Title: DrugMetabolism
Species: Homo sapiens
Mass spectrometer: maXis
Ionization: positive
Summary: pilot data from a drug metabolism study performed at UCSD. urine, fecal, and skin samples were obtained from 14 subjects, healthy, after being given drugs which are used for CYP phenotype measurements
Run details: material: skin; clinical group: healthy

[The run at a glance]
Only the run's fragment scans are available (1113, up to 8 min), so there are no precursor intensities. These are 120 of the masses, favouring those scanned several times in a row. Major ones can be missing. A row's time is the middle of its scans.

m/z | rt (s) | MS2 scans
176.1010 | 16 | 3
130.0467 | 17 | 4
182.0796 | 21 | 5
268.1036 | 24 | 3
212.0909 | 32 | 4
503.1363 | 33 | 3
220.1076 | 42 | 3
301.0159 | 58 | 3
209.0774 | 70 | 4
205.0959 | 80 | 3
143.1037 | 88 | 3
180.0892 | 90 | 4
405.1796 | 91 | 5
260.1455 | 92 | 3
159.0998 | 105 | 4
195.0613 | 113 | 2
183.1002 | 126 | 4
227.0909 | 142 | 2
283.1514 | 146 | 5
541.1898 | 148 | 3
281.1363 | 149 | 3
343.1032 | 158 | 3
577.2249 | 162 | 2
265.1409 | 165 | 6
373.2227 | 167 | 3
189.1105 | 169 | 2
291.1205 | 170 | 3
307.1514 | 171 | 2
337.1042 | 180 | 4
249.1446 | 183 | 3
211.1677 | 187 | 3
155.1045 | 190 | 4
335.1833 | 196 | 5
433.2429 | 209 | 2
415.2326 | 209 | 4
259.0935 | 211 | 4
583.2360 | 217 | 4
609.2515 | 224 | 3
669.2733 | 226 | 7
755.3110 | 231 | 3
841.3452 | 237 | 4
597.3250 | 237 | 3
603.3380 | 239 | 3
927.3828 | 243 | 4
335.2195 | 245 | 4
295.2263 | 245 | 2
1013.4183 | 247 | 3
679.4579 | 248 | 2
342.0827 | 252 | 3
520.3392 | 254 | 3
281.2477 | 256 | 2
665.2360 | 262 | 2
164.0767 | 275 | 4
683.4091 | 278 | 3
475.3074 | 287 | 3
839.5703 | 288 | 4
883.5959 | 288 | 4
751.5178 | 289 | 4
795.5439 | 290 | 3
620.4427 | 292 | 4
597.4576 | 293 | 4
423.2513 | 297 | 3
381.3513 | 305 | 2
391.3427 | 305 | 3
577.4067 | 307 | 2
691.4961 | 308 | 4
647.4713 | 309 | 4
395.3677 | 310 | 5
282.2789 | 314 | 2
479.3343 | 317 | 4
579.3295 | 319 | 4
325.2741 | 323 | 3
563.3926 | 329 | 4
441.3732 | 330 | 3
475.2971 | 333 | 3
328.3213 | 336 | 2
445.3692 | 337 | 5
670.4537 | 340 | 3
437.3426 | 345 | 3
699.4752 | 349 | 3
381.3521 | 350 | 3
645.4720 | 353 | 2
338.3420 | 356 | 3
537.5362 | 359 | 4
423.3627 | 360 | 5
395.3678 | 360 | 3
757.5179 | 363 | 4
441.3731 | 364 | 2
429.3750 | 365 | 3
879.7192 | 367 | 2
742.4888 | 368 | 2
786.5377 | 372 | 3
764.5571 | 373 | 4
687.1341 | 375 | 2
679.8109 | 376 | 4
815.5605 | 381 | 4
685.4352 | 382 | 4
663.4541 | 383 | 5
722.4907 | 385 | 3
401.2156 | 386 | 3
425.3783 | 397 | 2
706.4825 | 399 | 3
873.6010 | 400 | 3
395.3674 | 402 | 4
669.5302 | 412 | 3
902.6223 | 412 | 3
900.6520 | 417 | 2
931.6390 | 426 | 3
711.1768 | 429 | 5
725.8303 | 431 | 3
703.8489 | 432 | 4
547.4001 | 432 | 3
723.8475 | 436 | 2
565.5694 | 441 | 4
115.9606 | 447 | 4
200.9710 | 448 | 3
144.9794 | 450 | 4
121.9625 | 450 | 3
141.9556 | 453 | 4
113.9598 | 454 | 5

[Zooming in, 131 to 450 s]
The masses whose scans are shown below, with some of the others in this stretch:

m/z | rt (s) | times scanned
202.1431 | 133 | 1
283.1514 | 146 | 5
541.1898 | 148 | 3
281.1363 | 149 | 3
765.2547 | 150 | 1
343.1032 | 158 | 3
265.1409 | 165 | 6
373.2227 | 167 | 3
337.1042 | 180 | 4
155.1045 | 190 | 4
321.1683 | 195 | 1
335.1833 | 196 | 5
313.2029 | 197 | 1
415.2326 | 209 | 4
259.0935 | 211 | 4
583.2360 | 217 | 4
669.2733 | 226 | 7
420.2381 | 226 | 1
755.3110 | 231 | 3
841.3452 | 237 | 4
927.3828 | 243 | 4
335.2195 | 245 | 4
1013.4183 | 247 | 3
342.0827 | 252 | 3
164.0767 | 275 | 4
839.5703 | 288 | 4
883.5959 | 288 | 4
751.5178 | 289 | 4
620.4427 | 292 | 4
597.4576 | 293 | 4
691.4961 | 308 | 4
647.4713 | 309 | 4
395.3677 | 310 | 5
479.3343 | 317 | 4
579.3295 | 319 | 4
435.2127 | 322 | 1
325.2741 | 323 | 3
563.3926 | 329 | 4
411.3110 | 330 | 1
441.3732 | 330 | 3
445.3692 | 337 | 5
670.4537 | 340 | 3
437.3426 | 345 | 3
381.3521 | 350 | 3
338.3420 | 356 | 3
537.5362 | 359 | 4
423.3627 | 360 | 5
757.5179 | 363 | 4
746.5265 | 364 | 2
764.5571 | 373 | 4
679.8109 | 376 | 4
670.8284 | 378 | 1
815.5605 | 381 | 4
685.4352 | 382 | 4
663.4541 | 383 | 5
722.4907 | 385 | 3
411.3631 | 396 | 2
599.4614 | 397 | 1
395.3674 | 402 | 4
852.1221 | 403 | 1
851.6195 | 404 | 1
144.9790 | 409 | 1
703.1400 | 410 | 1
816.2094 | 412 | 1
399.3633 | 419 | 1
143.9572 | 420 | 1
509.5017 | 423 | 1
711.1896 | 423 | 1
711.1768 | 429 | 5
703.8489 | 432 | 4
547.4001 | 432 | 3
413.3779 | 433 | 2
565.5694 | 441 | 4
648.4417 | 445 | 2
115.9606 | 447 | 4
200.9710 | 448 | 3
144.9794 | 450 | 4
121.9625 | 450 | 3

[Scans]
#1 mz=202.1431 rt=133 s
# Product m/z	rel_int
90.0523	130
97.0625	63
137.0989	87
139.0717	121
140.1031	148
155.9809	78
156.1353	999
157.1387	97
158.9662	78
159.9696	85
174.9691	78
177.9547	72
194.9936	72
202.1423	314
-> Tentative composition C10H20NO3+.

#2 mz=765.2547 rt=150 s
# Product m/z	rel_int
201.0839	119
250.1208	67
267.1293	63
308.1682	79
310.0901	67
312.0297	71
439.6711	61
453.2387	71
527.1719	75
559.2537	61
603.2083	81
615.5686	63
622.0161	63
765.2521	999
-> Tentative composition C34H46NaO18+. A better scan would help confirm this.
Candidates for C34H46O18 [M+Na]+, with the chance of each:
- Eleutheroside E, COc1cc(C2OCC3C(c4cc(OC)c(OC5OC(CO)C(O)C(O)C5O)c(OC)c4)OCC23)cc(OC)c1OC1OC(CO)C(O)C(O)C1O (25%)
- something else (75%)

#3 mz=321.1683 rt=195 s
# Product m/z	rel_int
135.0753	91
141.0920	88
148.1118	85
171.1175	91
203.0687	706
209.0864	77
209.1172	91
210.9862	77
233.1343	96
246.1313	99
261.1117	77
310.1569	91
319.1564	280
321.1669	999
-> By mass alone: 148.1118 C10H14N+, 141.0920 C8H13O2+. No formula scored well. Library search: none.

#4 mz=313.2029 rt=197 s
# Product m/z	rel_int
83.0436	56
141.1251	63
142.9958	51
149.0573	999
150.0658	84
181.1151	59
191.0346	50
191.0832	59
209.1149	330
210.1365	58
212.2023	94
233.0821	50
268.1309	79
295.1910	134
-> Tentatively Arteether, CCOC1OC2OC3(C)CCC4C(C)CCC(C1C)C24OO3 (C17H28O5, [M+H]+). A better scan would help confirm this.
Candidates for C17H28O5 [M+H]+, with the chance of each:
- Arteether, CCOC1OC2OC3(C)CCC4C(C)CCC(C1C)C24OO3 (50%)
- CC1CCC2C(C)C(CCO)OC3OC4(C)CCC1C32OO4 (5%)
- something else (45%)
Peak formulas, by exact mass:
- 295.1910: C17H27O4+ (loss of H2O)
- 209.1149: C12H17O3+
- 149.0573: C9H9O2+
- 142.9958: C5H3O5+
- 141.1251: C9H17O+

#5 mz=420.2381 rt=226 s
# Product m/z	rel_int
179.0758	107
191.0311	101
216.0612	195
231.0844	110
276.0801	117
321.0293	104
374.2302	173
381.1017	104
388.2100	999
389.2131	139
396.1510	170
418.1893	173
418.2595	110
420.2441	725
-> Mass differences fit CH4O to 388.2100, CH2O2 to 374.2302. No formula scored well. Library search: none.

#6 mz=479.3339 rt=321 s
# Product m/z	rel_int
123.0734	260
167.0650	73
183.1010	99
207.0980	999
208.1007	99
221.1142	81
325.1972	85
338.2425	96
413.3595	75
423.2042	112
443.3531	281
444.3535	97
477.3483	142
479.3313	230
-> Likely formula C26H48O6 ([M+Na]+, ion C26H48NaO6+). A better scan would help confirm this.
Peak formulas, by exact mass:
- 479.3313: precursor
- 207.0980: C10H16NaO3+
- 183.1010: C10H15O3+

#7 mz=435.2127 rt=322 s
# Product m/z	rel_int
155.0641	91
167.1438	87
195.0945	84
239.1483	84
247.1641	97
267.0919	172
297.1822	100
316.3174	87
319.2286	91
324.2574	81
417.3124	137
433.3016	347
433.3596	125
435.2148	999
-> By mass alone: 167.1438 C11H19O+. No formula scored well. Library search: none.

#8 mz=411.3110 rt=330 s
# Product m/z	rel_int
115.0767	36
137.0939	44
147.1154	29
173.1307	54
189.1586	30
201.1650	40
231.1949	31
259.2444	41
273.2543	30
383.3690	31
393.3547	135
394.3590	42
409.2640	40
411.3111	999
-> No formula scored well. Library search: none.

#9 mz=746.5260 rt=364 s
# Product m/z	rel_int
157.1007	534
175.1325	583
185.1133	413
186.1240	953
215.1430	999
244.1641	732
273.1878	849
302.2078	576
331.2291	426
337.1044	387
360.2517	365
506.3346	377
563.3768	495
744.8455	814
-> By mass alone: 157.1007 C12H13+. No formula scored well. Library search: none.

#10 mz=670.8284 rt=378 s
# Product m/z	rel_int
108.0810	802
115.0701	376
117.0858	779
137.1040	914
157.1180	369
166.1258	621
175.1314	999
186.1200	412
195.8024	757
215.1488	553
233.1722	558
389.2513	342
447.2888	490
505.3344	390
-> By mass alone: 108.0810 C7H10N+. No formula scored well. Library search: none.

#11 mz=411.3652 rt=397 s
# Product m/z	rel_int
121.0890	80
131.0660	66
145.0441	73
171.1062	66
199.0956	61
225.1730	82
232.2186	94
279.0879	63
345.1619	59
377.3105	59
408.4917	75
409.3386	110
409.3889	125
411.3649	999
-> Tentative composition C29H47O+. A better scan would help confirm this.

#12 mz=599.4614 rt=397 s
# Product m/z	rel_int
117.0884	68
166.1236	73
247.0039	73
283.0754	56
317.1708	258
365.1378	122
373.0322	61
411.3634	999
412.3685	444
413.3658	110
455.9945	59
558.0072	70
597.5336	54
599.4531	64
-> Tentative composition C38H63O5+. A better scan would help confirm this.
Candidates for C38H62O5 [M+H]+, with the chance of each:
- CCC(CCC(C)C1CCC2C3C(=O)C=C4CC(OC(=O)CCCCCCCC(=O)O)CCC4(C)C3CCC12C)C(C)C (in silico) (10%)
- something else (90%)
Peak formulas, by exact mass:
- 411.3634: C29H47O+
- 317.1708: C19H25O4+

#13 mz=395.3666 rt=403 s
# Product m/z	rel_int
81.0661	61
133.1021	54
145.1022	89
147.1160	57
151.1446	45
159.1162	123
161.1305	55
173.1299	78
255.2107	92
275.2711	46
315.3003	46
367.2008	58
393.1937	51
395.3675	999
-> Tentative composition C29H47+. A better scan would help confirm this.

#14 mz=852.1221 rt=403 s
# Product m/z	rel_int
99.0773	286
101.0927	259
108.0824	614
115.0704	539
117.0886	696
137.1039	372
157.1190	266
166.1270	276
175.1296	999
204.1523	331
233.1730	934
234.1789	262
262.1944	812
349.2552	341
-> No formula scored well. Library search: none.

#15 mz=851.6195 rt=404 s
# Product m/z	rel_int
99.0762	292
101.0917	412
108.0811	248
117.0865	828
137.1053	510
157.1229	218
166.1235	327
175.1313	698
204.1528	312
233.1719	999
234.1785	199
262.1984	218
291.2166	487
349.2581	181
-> By mass alone: 166.1235 C10H16NO+, 157.1229 C9H17O2+, 108.0811 C7H10N+. No formula scored well. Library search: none.

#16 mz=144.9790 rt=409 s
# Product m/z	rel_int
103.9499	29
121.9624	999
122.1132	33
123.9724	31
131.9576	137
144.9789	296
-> Likely inorganic or metal-containing ion. A better scan would help confirm this.

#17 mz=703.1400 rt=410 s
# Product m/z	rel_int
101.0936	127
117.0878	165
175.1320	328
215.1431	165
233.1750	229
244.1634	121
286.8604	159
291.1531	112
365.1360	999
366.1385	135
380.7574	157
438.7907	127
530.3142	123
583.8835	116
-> Formula candidates: C22H31N4O22+ 0.13. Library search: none.

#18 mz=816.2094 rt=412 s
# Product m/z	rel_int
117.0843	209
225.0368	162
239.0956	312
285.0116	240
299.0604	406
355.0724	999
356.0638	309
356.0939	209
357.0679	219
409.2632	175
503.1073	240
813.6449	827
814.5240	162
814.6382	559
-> Likely siloxane background ion. A better scan would help confirm this.

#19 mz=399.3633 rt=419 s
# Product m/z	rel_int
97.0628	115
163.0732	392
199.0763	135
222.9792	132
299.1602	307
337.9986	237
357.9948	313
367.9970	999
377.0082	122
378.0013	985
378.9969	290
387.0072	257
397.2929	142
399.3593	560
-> Tentative composition C28H47O+. A better scan would help confirm this. Much of the strong signal is not assigned to this ion.

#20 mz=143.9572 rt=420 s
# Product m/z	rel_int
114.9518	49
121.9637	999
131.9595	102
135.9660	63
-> Likely inorganic or metal-containing ion. A better scan would help confirm this.

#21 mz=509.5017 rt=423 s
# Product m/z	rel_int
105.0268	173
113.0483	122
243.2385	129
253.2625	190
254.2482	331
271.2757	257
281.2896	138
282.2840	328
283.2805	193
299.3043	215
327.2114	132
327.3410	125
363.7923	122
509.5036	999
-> Ion formula C32H65N2O2+; adduct and structure open. A better scan would help confirm this.

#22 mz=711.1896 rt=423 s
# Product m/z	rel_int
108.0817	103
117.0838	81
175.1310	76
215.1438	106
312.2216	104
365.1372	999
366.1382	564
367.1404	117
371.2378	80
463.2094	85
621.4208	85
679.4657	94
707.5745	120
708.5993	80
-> By mass alone: 108.0817 C7H10N+. No formula scored well. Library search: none.

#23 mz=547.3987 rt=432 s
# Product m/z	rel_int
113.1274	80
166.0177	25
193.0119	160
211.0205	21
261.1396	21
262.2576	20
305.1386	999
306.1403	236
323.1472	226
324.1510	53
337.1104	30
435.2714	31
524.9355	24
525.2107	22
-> Likely formula C33H54O6 ([M+H]+, ion C33H55O6+). Likely class: Benzene and substituted derivatives.
Peak formulas, by exact mass:
- 323.1472: C17H23O6+
- 305.1386: C17H21O5+
- 193.0119: C9H5O5+

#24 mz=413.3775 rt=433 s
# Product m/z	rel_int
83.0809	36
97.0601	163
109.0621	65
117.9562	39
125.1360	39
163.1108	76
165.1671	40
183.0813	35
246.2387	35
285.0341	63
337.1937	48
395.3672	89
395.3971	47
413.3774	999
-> Tentative composition C29H49O+.

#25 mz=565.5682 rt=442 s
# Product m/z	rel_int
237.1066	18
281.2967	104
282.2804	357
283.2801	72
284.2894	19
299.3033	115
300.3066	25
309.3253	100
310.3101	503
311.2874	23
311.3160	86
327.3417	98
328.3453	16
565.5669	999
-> Likely N-[2-(hexadecanoylamino)ethyl]octadecanamide, CCCCCCCCCCCCCCCCCC(=O)NCCNC(=O)CCCCCCCCCCCCCCC or a close isomer (C36H72N2O2, [M+H]+).
Peak formulas, by exact mass:
- 565.5669: precursor
- 310.3101: C20H40NO+
- 309.3253: C20H41N2+
- 299.3033: C18H39N2O+
- 282.2804: C18H36NO+
- 281.2967: C18H37N2+

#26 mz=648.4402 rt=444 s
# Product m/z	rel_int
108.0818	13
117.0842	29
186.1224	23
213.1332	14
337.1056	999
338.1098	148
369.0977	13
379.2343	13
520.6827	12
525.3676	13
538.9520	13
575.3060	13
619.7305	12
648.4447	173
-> Formula candidates: C37H63NO6P+ 0.09. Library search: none.

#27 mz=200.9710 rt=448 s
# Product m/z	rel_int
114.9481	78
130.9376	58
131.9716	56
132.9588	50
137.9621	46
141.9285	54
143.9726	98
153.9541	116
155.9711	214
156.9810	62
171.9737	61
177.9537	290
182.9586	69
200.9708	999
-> Likely inorganic or metal-containing ion. A better scan would help confirm this.

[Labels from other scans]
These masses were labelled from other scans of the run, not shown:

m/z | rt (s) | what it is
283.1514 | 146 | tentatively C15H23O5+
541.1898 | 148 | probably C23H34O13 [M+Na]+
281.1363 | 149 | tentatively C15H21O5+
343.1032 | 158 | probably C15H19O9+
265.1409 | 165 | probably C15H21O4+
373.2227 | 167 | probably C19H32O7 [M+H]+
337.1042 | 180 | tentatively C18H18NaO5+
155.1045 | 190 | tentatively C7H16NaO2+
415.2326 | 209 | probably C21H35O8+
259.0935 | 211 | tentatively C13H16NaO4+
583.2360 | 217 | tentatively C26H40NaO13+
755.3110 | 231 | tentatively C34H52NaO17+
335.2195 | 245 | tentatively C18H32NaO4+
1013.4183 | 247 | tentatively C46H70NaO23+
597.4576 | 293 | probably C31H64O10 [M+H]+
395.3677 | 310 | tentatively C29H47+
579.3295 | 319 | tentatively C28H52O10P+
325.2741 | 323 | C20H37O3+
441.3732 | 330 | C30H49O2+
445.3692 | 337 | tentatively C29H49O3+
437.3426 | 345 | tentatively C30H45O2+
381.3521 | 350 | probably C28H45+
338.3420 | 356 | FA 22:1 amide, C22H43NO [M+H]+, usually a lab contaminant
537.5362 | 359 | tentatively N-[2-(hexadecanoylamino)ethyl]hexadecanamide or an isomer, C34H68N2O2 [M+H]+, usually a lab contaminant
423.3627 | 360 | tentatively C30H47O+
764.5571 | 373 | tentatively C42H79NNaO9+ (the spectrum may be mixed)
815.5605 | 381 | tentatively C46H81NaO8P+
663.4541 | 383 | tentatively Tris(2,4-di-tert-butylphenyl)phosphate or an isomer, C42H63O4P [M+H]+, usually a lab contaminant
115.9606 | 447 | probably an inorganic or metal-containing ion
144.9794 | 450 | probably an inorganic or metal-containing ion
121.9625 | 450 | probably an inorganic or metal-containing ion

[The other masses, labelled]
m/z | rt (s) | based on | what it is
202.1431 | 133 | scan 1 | tentatively C10H20NO3+
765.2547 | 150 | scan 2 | tentatively C34H46NaO18+
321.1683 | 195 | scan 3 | unlabelled
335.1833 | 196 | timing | probably [M+Na]+ of the molecule that gives 313.2029 (tentatively Arteether)
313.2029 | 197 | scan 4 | tentatively Arteether, C17H28O5 [M+H]+
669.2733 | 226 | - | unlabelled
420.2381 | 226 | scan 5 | unlabelled
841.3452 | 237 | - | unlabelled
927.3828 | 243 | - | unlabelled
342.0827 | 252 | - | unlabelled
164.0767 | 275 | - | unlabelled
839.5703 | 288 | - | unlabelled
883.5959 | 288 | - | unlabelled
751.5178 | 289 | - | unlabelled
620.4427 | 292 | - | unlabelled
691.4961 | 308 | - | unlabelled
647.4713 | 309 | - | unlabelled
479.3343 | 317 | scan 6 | probably C26H48O6 [M+Na]+
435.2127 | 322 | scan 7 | unlabelled
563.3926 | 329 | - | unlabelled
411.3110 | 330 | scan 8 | unlabelled
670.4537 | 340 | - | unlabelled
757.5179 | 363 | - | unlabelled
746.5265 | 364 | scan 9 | unlabelled
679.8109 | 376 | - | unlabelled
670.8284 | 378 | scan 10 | unlabelled
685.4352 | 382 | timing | probably [M+Na]+ of the molecule that gives 663.4541 (tentatively Tris(2,4-di-tert-butylphenyl)phosphate or an isomer), usually a lab contaminant
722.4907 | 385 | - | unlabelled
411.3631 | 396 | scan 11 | tentatively C29H47O+
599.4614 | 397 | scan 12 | tentatively C38H63O5+
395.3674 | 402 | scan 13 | tentatively C29H47+
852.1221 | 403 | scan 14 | unlabelled
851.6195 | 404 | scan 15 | unlabelled
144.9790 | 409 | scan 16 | probably an inorganic or metal-containing ion
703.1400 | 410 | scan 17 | unlabelled
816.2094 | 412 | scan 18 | probably a siloxane background ion
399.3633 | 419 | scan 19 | tentatively C28H47O+ (the spectrum may be mixed)
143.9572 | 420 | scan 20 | probably an inorganic or metal-containing ion
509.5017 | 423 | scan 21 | probably C32H65N2O2+
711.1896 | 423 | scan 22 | unlabelled
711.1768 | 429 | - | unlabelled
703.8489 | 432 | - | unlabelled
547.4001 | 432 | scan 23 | probably C33H54O6 [M+H]+
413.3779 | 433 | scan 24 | tentatively C29H49O+
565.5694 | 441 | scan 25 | likely N-[2-(hexadecanoylamino)ethyl]octadecanamide or an isomer, C36H72N2O2 [M+H]+, usually a lab contaminant
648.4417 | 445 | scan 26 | unlabelled
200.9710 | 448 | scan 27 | probably an inorganic or metal-containing ion

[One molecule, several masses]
- At 197 s, 2 masses probably come from one molecule, tentatively Arteether (C17H28O5): 313.2029 [M+H]+ and 335.1833 [M+Na]+.
- At 383 s, 2 masses probably come from one molecule, tentatively Tris(2,4-di-tert-butylphenyl)phosphate or an isomer (C42H63O4P), usually a lab contaminant: 663.4541 [M+H]+ and 685.4352 [M+Na]+.